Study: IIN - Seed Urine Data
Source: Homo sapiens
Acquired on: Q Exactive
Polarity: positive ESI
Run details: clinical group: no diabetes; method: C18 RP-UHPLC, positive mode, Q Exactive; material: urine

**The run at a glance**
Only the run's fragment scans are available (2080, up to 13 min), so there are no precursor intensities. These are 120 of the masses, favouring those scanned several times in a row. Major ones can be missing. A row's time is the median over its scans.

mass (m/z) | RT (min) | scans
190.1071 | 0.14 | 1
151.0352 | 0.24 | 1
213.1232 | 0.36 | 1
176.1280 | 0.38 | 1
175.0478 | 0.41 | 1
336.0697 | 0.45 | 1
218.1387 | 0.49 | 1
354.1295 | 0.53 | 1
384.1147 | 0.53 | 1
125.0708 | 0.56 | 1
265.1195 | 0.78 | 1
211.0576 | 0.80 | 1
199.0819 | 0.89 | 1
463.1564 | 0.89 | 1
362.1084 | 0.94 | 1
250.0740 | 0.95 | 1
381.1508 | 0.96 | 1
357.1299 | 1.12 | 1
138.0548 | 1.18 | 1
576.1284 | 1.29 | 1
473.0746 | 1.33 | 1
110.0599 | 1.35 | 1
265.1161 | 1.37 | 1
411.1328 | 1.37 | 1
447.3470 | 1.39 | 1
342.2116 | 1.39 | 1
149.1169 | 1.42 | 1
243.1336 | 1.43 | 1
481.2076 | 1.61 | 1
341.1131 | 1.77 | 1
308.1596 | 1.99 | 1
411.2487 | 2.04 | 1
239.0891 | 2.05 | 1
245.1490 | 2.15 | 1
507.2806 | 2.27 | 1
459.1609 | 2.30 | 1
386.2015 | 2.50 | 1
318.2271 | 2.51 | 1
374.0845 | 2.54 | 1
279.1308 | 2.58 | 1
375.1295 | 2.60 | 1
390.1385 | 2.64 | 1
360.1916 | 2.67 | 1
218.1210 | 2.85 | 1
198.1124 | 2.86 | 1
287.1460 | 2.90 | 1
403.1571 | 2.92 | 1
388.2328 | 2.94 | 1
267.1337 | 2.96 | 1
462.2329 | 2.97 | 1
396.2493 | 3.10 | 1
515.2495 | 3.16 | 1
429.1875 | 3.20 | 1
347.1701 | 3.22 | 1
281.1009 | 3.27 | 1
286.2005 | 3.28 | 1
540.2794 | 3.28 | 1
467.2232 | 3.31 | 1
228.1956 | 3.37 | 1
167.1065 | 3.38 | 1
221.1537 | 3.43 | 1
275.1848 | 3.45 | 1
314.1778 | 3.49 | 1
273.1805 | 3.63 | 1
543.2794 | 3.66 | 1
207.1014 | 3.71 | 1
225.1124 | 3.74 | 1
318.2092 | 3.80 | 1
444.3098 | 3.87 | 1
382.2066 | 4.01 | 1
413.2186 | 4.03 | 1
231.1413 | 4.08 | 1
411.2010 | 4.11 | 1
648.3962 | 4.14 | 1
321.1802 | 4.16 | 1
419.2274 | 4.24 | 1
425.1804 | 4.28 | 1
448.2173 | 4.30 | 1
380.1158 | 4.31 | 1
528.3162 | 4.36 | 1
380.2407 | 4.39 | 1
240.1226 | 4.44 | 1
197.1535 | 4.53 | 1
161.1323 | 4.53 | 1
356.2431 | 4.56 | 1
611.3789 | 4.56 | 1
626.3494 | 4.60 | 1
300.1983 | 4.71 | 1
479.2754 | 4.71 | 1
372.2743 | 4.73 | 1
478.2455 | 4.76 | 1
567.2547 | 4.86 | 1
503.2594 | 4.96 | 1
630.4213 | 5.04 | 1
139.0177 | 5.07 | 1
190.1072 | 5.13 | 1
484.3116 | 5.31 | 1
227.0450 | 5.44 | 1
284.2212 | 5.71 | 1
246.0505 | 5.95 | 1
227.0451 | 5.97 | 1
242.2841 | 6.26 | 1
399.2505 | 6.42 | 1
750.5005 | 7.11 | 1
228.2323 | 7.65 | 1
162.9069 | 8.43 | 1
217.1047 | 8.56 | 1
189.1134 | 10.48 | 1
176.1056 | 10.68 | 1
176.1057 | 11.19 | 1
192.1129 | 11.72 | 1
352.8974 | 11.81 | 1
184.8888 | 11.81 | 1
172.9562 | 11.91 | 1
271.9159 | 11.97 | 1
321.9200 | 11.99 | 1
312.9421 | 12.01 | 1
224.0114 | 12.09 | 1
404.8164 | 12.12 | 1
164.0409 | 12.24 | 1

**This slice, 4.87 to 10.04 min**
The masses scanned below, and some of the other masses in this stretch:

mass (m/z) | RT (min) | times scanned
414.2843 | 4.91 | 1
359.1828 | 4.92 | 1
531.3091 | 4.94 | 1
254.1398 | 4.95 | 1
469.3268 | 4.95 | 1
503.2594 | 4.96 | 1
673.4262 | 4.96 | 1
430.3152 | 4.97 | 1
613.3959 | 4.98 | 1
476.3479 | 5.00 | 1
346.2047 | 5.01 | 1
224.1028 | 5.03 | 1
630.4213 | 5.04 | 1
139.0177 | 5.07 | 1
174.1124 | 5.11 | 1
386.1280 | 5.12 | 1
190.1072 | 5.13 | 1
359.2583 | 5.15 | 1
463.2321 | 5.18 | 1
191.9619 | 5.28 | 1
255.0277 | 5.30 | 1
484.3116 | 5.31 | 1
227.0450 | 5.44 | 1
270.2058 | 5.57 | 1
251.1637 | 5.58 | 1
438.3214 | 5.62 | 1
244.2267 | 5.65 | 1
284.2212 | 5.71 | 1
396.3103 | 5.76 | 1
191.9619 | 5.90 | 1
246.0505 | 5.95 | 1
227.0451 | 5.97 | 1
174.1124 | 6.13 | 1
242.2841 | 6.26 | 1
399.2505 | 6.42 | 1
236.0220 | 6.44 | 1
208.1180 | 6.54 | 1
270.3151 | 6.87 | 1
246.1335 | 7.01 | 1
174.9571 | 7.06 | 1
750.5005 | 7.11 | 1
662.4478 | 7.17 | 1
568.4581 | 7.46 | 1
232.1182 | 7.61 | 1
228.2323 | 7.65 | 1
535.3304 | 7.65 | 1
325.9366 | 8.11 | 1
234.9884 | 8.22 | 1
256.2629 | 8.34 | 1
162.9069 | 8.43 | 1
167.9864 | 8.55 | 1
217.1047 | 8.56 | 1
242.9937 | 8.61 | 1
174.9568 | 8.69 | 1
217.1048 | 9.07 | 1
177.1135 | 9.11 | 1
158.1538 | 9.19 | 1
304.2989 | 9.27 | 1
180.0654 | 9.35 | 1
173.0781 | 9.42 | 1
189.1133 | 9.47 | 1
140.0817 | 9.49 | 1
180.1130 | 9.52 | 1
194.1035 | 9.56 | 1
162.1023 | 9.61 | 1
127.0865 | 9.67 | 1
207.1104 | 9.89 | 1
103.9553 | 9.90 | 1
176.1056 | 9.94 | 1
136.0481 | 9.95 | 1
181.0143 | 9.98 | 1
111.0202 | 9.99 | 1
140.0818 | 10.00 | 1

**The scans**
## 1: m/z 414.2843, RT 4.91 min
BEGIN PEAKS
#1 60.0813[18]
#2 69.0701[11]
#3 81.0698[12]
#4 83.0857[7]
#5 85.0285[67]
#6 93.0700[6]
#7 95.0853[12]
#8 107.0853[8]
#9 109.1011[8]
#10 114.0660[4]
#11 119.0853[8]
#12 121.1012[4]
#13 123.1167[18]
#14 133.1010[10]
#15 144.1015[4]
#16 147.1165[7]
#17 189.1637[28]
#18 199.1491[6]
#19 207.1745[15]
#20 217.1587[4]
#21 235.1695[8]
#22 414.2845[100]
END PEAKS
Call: CAR 15:2;O2, C22H39NO6, [M+H]+; acylcarnitine by its class-specific fragments.
Annotated peaks: 414.2845: C22H40NO6+ (precursor); 235.1695: C15H23O2+; 217.1587: C15H21O+; 207.1745: C14H23O+; 189.1637: C14H21+; 147.1165: C11H15+; 144.1015: C7H14NO2+; 133.1010: C10H13+; 123.1167: C9H15+; 121.1012: C9H13+; 119.0853: C9H11+; 109.1011: C8H13+; 107.0853: C8H11+; 95.0853: C7H11+; 93.0700: C7H9+; 85.0285: C4H5O2+; 83.0857: C6H11+; 81.0698: C6H9+; 69.0701: C5H9+; 60.0813: C3H10N+

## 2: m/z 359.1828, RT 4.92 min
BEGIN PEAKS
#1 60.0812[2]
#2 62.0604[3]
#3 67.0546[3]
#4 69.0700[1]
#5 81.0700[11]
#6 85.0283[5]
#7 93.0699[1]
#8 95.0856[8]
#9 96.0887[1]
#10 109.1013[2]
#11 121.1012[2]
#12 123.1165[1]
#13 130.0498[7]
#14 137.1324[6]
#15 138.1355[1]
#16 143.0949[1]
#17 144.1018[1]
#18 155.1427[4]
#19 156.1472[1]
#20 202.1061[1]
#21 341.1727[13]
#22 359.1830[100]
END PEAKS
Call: Ion C19H28NaO5+, likely [M+Na]+ of C19H28O5; structure open. Estimated probability 0.74.
Annotated peaks: 359.1830: C19H28NaO5+ (precursor); 341.1727: C19H26NaO4+ (H2O lost); 155.1427: C10H19O+; 137.1324: C10H17+; 123.1165: C9H15+; 121.1012: C9H13+; 109.1013: C8H13+; 95.0856: C7H11+; 93.0699: C7H9+; 85.0283: C4H5O2+; 81.0700: C6H9+; 69.0700: C5H9+; 67.0546: C5H7+

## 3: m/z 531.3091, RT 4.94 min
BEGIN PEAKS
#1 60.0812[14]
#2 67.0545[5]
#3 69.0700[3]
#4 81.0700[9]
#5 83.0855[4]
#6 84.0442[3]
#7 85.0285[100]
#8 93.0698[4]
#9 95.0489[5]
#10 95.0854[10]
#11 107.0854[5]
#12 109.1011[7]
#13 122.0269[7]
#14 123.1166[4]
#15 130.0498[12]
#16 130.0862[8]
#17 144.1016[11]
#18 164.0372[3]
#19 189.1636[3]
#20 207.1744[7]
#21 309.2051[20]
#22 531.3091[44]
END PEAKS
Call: Tentative formulas, best first: C26H47N2O7S+ 0.63. Under C26H47N2O7S+: fragments: 309.2051 C18H29O4+, 207.1744 C14H23O+, 144.1016 C7H14NO2+, 130.0862 C6H12NO2+, 130.0498 C5H8NO3+, 123.1166 C9H15+, 122.0269 C3H8NO2S+, 109.1011 C8H13+, 107.0854 C8H11+, 95.0854 C7H11+, 95.0489 C6H7O+, 85.0285 C4H5O2+, 83.0855 C6H11+, 81.0700 C6H9+, 67.0545 C5H7+, 60.0812 C3H10N+. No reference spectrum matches.

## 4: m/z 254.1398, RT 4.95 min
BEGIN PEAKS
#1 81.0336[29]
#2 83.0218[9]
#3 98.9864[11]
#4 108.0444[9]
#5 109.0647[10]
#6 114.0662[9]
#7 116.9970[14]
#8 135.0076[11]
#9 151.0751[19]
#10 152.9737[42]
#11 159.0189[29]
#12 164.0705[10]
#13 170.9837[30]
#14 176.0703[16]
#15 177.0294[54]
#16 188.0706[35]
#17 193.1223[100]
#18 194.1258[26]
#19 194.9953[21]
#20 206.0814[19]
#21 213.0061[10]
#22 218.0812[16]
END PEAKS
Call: Low-mass fragments fit 109.0647 C7H9O+, 108.0444 C6H6NO+, 81.0336 C5H5O+. Formula: undetermined. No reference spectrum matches.

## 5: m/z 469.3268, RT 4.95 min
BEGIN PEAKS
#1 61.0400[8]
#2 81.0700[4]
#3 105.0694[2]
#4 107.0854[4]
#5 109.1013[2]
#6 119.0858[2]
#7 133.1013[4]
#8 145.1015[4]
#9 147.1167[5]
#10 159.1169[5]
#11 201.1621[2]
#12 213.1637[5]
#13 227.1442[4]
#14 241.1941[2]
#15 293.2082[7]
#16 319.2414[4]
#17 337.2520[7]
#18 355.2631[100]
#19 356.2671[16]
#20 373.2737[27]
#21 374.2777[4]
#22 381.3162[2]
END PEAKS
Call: Ion C25H45N2O6+, likely [M+NH4]+ of C25H41NO6; structure open. Estimated probability 0.84.
Ranked candidates for C25H41NO6 [M+NH4]+: 0.22 CC(CCC(=O)O)C1CCC2C3C(O)CC4CC(OC(N)=O)CCC4(C)C3CC(O)C12C (in silico); 0.78 something else
Annotated peaks: 373.2737: C24H37O3+; 355.2631: C24H35O2+; 337.2520: C24H33O+; 319.2414: C24H31+; 293.2082: C13H29N2O5+; 213.1637: C16H21+; 159.1169: C12H15+; 147.1167: C11H15+; 145.1015: C11H13+; 107.0854: C8H11+; 81.0700: C6H9+

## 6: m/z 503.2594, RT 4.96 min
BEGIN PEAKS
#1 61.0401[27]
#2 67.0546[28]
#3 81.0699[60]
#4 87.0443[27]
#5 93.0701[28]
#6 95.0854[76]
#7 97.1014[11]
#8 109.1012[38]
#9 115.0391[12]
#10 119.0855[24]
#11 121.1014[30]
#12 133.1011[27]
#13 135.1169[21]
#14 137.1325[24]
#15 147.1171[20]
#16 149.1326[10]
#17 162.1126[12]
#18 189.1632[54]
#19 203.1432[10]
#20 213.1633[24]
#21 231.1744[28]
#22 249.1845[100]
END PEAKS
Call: Tentative formulas, best first: C23H39N2O10+ 0.66. Under C23H39N2O10+: peaks explained: 249.1845 C16H25O2+, 231.1744 C16H23O+, 213.1633 C16H21+, 203.1432 C14H19O+, 189.1632 C14H21+, 162.1126 C7H16NO3+, 149.1326 C11H17+, 147.1171 C11H15+, 137.1325 C10H17+, 135.1169 C10H15+, 133.1011 C10H13+, 121.1014 C9H13+, 119.0855 C9H11+, 115.0391 C5H7O3+, 109.1012 C8H13+, 97.1014 C7H13+, 95.0854 C7H11+, 93.0701 C7H9+, 87.0443 C4H7O2+, 81.0699 C6H9+, 67.0546 C5H7+. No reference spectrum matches.

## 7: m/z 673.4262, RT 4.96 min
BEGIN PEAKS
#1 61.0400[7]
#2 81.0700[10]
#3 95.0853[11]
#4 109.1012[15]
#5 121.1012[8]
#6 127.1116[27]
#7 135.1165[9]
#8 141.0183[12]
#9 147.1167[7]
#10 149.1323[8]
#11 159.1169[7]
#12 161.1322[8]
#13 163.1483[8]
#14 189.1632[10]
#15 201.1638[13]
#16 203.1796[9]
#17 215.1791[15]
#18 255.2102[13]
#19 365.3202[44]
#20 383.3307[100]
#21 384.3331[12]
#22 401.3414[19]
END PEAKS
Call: Low-mass fragments fit 163.1483 C12H19+, 161.1322 C12H17+, 159.1169 C12H15+, 149.1323 C11H17+, 147.1167 C11H15+, 141.0183 C6H5O4+, 135.1165 C10H15+, 127.1116 C8H15O+, 121.1012 C9H13+, 109.1012 C8H13+, 95.0853 C7H11+, 81.0700 C6H9+. Tentative formulas, best first: C34H61N2O11+ 0.20. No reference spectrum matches.

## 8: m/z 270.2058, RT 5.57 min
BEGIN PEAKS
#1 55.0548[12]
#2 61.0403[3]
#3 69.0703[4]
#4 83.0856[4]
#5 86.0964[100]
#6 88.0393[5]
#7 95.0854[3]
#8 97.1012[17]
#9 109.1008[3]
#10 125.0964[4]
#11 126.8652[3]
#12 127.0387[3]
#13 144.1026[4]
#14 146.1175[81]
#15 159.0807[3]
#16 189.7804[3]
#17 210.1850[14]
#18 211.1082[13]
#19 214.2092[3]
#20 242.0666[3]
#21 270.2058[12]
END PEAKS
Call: Composition C15H28NO3+; not identified further. Estimated probability 1.00.
Ranked candidates for C15H27NO3 [M+H]+: 0.10 methyl (2R)-4-methyl-2-[[(E)-oct-2-enoyl]amino]pentanoate, CCCCCC=CC(=O)NC(CC(C)C)C(=O)OC; 0.90 something else
Annotated peaks: 270.2058: C15H28NO3+ (precursor); 210.1850: C13H24NO+ (C2H4O2 lost); 146.1175: C7H16NO2+; 144.1026: C7H14NO2+; 97.1012: C7H13+; 88.0393: C3H6NO2+; 86.0964: C5H12N+; 55.0548: C4H7+

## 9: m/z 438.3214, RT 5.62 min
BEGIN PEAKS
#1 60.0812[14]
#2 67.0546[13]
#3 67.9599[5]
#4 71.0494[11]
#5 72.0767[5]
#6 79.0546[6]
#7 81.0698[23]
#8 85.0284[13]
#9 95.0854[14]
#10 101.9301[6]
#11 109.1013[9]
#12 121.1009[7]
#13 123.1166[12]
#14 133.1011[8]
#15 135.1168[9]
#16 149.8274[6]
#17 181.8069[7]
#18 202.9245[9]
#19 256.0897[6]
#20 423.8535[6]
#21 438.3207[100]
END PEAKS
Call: Fragments are those of a acylcarnitine. Mass fits CAR 18:3;O, C25H43NO5, as [M+H]+.
Annotated peaks: 438.3207: C25H44NO5+ (precursor); 135.1168: C10H15+; 133.1011: C10H13+; 123.1166: C9H15+; 121.1009: C9H13+; 109.1013: C8H13+; 95.0854: C7H11+; 85.0284: C4H5O2+; 81.0698: C6H9+; 79.0546: C6H7+; 71.0494: C4H7O+; 67.0546: C5H7+; 60.0812: C3H10N+

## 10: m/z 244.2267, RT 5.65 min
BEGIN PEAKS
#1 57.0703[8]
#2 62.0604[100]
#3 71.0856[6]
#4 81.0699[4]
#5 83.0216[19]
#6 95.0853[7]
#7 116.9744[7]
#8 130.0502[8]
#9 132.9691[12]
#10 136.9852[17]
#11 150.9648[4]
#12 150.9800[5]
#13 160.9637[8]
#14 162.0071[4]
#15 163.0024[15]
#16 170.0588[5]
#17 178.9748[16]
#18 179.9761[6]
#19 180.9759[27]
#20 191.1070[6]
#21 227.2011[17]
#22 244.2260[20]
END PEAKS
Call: Level 3: NAE 12:0 | C14H29NO2 | [M+H]+. The spectrum gives chain length, not branching or attachment site.
Annotated peaks: 244.2260: C14H30NO2+ (precursor); 227.2011: C14H27O2+ (NH3 lost); 95.0853: C7H11+; 81.0699: C6H9+; 71.0856: C5H11+; 62.0604: C2H8NO+; 57.0703: C4H9+

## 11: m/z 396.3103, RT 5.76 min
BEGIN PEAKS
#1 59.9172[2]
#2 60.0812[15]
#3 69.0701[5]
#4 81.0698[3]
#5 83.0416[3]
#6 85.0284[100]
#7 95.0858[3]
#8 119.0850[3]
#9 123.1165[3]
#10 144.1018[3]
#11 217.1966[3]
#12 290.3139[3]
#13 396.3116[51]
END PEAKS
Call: Composition C23H42NO4+; not identified further. Estimated probability 1.00. Likely class: Fatty Acyls.
Annotated peaks: 396.3116: C23H42NO4+ (precursor); 85.0284: C4H5O2+; 69.0701: C5H9+; 60.0812: C3H10N+

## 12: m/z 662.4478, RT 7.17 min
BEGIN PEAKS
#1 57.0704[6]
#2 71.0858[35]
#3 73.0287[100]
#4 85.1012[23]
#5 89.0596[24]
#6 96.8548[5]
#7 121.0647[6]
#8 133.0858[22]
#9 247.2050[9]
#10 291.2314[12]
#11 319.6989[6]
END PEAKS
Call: Ion C34H64NO11+, likely [M+NH4]+ of C34H60O11; structure open. Estimated probability 0.91. Likely class: Benzene and substituted derivatives.
Ranked candidates for C34H60O11 [M+NH4]+: 0.14 CCCCCCCCCc1ccc(OCCOCCOCCOCCOCCOCCOCCOCCOCCOC=O)cc1 (in silico); 0.13 CCCCCCCCCc1ccc(OCCOCCOCCOCCOCCOCCOCCOCCOCCC(=O)O)cc1; 0.05 CCCCCCCCCc1ccc(OCCOCCOCCOCCOCCOCCOCCOCCOCC(=O)OC)cc1; 0.68 something else
Annotated peaks: 291.2314: C19H31O2+; 247.2050: C17H27O+; 133.0858: C6H13O3+; 121.0647: C8H9O+; 89.0596: C4H9O2+; 85.1012: C6H13+; 73.0287: C3H5O2+; 71.0858: C5H11+; 57.0704: C4H9+

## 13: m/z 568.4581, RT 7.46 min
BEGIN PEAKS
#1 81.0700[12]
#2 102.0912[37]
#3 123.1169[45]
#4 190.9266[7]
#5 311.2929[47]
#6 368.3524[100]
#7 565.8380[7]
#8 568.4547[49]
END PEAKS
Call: Ion C33H62NO6+, likely [M+H]+ of C33H61NO6; structure open. Estimated probability 0.97.
Ranked candidates for C33H61NO6 [M+H]+: 0.22 CCCCCCCCCCCCCCCCCC(=O)OCCN1C(C)(C)CC(OC(=O)CCC(=O)O)CC1(C)C (in silico); 0.78 something else
Annotated peaks: 568.4547: C33H62NO6+ (precursor); 368.3524: C23H46NO2+; 123.1169: C9H15+; 102.0912: C5H12NO+; 81.0700: C6H9+

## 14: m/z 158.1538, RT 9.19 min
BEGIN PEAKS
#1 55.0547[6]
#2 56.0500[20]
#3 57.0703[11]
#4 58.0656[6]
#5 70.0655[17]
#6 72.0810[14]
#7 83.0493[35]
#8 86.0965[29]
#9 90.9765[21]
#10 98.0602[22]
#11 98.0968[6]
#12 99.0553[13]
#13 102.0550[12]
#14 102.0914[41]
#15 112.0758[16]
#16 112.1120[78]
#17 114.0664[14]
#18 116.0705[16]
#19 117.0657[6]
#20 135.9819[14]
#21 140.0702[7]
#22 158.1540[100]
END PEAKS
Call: Ion C9H20NO+, likely [M+H]+ of C9H19NO; structure open. Estimated probability 0.91.
Annotated peaks: 158.1540: C9H20NO+ (precursor); 112.1120: C7H14N+ (C2H6O lost); 102.0914: C5H12NO+ (C4H8 lost); 98.0968: C6H12N+ (C3H8O lost); 86.0965: C5H12N+ (C4H8O lost); 83.0493: C5H7O+; 72.0810: C4H10N+ (C5H10O lost); 70.0655: C4H8N+ (C5H12O lost); 58.0656: C3H8N+; 57.0703: C4H9+; 56.0500: C3H6N+; 55.0547: C4H7+

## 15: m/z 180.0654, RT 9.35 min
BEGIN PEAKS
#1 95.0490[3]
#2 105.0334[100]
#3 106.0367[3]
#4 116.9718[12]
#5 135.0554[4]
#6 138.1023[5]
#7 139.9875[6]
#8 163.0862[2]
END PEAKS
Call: Composition C9H10NO3+; not identified further. Estimated probability 1.00.
Annotated peaks: 105.0334: C7H5O+ (C2H5NO2 lost)

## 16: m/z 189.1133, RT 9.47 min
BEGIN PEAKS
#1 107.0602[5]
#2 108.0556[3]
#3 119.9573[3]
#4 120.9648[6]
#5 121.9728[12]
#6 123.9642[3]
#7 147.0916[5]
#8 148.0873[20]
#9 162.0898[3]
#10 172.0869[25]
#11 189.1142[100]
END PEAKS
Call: Composition C10H13N4+; not identified further. Estimated probability 0.90.
Annotated peaks: 189.1142: C10H13N4+ (precursor); 172.0869: C10H10N3+ (NH3 lost); 162.0898: C8H10N4+•; 148.0873: C8H10N3+ (C2H3N lost); 147.0916: C9H11N2+ (CH2N2 lost); 108.0556: C5H6N3+ (C5H7N lost); 107.0602: C6H7N2+ (C4H6N2 lost)

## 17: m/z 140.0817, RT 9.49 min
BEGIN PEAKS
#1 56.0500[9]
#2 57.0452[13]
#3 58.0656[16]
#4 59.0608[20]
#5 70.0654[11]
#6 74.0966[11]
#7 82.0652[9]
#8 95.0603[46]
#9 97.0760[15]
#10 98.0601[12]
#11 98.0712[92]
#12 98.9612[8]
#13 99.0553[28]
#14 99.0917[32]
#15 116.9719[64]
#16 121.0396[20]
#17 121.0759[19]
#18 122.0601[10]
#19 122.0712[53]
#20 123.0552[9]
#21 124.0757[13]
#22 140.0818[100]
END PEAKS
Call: Composition C6H10N3O+; not identified further. Estimated probability 1.00.
Annotated peaks: 140.0818: C6H10N3O+ (precursor); 123.0552: C6H7N2O+ (NH3 lost); 122.0712: C6H8N3+ (H2O lost); 99.0553: C4H7N2O+ (C2H3N lost); 98.0712: C4H8N3+ (C2H2O lost); 98.0601: C5H8NO+ (CH2N2 lost); 97.0760: C5H9N2+ (HNCO lost); 95.0603: C5H7N2+ (CH3NO lost); 82.0652: C5H8N+ (CH2N2O lost); 70.0654: C4H8N+ (C2H2N2O lost); 59.0608: C2H7N2+ (C4H3NO lost); 58.0656: C3H8N+ (C3H2N2O lost); 57.0452: C2H5N2+ (C4H5NO lost); 56.0500: C3H6N+ (C3H4N2O lost)

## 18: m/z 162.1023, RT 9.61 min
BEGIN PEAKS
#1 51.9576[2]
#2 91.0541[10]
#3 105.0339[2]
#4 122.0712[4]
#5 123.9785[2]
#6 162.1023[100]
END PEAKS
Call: Composition C9H12N3+; not identified further. Estimated probability 0.97.
Annotated peaks: 162.1023: C9H12N3+ (precursor); 122.0712: C6H8N3+ (C3H4 lost); 91.0541: C7H7+ (C2H5N3 lost)

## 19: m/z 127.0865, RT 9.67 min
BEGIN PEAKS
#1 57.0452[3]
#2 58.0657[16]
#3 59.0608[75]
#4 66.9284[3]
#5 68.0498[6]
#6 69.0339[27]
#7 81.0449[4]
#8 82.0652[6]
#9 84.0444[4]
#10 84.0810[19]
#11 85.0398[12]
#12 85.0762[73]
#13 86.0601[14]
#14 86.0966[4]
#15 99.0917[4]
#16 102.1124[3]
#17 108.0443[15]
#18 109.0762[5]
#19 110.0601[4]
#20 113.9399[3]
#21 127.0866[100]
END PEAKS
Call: Composition C6H11N2O+; not identified further. Estimated probability 1.00.
Annotated peaks: 127.0866: C6H11N2O+ (precursor); 110.0601: C6H8NO+ (NH3 lost); 109.0762: C6H9N2+ (H2O lost); 99.0917: C5H11N2+ (CO lost); 86.0601: C4H8NO+ (C2H3N lost); 85.0762: C4H9N2+ (C2H2O lost); 85.0398: C3H5N2O+ (C3H6 lost); 84.0810: C5H10N+ (HNCO lost); 84.0444: C4H6NO+ (C2H5N lost); 82.0652: C5H8N+ (CH3NO lost); 81.0449: C4H5N2+ (C2H6O lost); 69.0339: C4H5O+ (C2H6N2 lost); 68.0498: C4H6N+ (C2H5NO lost); 59.0608: C2H7N2+ (C4H4O lost); 58.0657: C3H8N+ (C3H3NO lost); 57.0452: C2H5N2+ (C4H6O lost)

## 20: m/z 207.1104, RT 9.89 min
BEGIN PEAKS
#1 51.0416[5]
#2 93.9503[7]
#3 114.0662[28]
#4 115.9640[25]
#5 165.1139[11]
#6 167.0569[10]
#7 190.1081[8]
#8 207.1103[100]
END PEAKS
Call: Ion formula probably C9H16N2NaO2+. Another ion of the same compound would help confirm this.

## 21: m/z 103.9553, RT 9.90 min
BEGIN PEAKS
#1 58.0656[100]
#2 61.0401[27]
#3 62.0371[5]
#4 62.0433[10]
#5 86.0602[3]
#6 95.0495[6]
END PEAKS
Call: Formula: undetermined. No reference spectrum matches.

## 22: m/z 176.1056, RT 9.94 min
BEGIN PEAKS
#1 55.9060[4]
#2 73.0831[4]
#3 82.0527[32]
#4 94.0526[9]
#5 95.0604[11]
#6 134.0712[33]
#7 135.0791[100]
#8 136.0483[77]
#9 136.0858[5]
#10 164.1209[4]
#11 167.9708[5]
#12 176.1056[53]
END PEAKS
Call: Low-mass fragments fit 134.0712 C7H8N3+. Formula: undetermined. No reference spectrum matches.

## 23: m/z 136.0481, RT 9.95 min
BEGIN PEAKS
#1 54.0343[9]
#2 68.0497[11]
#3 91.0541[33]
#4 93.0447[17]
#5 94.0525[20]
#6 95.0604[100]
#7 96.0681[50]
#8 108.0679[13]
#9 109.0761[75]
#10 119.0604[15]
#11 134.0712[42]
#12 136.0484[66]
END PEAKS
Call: Low-mass fragments fit 68.0497 C4H6N+, 54.0343 C3H4N+. Formula: undetermined. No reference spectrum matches.

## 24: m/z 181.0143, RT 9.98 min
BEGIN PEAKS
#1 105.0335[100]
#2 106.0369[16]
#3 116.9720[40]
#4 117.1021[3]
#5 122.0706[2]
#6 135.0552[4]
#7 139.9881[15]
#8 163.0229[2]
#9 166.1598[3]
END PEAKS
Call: Likely inorganic or metal-containing ion. This scan alone may not settle the call. Estimated probability 0.78.

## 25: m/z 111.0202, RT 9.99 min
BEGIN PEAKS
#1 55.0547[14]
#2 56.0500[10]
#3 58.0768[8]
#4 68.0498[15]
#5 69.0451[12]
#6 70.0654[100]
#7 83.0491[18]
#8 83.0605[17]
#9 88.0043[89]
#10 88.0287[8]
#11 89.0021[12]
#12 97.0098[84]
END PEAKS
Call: Formula: undetermined. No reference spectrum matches.

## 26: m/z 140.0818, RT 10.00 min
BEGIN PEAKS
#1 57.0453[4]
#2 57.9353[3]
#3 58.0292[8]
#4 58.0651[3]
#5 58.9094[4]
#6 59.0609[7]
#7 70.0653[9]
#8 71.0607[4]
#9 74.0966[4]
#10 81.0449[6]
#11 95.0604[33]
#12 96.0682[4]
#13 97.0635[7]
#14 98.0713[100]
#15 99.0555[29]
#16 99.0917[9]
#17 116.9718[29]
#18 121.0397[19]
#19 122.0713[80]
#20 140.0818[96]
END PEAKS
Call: Ion C6H10N3O+, likely [M+H]+ of C6H9N3O; structure open. Estimated probability 0.98.
Annotated peaks: 140.0818: C6H10N3O+ (precursor); 122.0713: C6H8N3+ (H2O lost); 99.0555: C4H7N2O+ (C2H3N lost); 98.0713: C4H8N3+ (C2H2O lost); 95.0604: C5H7N2+ (CH3NO lost); 81.0449: C4H5N2+ (C2H5NO lost); 71.0607: C3H7N2+ (C3H3NO lost); 70.0653: C4H8N+ (C2H2N2O lost); 59.0609: C2H7N2+ (C4H3NO lost); 58.0292: C2H4NO+ (C4H6N2 lost)

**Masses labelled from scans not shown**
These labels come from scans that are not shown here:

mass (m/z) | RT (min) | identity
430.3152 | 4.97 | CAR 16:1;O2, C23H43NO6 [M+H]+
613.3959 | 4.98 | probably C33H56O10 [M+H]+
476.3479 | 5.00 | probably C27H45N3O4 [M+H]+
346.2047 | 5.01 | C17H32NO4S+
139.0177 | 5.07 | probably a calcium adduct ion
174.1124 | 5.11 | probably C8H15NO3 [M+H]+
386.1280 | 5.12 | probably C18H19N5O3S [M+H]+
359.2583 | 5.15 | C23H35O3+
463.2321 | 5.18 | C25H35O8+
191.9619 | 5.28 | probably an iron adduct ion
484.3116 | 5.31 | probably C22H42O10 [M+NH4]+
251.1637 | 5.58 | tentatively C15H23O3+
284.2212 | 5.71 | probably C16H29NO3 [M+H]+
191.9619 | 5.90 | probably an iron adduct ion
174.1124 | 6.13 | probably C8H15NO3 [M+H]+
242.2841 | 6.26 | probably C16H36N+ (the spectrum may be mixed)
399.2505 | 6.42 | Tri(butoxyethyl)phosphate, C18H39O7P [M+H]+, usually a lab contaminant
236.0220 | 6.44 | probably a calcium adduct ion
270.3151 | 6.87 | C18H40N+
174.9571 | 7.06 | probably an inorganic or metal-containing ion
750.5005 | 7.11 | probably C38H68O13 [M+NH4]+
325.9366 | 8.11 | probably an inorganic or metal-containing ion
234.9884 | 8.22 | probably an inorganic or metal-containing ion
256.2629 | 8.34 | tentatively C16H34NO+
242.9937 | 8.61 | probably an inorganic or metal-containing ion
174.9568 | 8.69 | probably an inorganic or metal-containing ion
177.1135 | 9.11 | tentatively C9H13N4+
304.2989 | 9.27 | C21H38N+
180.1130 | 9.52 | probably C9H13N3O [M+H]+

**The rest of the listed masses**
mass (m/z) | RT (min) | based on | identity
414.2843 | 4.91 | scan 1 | CAR 15:2;O2, C22H39NO6 [M+H]+
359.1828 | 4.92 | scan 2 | probably C19H28O5 [M+Na]+
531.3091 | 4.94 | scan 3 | not assigned
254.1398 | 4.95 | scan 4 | not assigned
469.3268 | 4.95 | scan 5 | probably C25H41NO6 [M+NH4]+
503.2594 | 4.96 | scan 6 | not assigned
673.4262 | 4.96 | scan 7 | not assigned
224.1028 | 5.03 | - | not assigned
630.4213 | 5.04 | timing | probably [M+NH4]+ of the molecule that gives 613.3959 (C33H56O10)
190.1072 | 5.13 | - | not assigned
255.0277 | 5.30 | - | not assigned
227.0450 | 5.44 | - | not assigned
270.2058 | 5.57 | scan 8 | C15H28NO3+
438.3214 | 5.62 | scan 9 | CAR 18:3;O, C25H43NO5 [M+H]+
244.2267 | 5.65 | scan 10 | NAE 12:0, C14H29NO2 [M+H]+
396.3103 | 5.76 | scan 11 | C23H42NO4+
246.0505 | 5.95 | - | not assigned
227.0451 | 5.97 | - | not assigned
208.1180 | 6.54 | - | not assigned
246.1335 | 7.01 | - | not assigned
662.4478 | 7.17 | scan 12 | probably C34H60O11 [M+NH4]+
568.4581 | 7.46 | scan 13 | probably C33H61NO6 [M+H]+
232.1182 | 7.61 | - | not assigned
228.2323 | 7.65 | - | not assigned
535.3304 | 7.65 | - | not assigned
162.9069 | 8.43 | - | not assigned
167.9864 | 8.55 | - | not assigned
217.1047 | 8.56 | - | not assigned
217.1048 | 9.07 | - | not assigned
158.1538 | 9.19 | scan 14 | probably C9H19NO [M+H]+
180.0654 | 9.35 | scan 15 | C9H10NO3+
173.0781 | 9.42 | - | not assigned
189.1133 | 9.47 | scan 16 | C10H13N4+
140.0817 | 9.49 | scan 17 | C6H10N3O+
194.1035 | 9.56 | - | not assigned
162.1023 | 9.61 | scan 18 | C9H12N3+
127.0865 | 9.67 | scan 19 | C6H11N2O+
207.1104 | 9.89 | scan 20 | tentatively C9H16N2NaO2+
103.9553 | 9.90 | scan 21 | not assigned
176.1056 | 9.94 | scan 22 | not assigned
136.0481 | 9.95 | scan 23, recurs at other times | not assigned (perhaps background, or a peak's tail)
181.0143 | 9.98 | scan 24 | probably an inorganic or metal-containing ion
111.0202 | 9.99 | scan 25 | not assigned
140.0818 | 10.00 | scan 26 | probably C6H9N3O [M+H]+

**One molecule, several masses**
- At 4.98 min, 2 masses probably come from one molecule, C33H56O10: 613.3959 [M+H]+ and 630.4213 [M+NH4]+.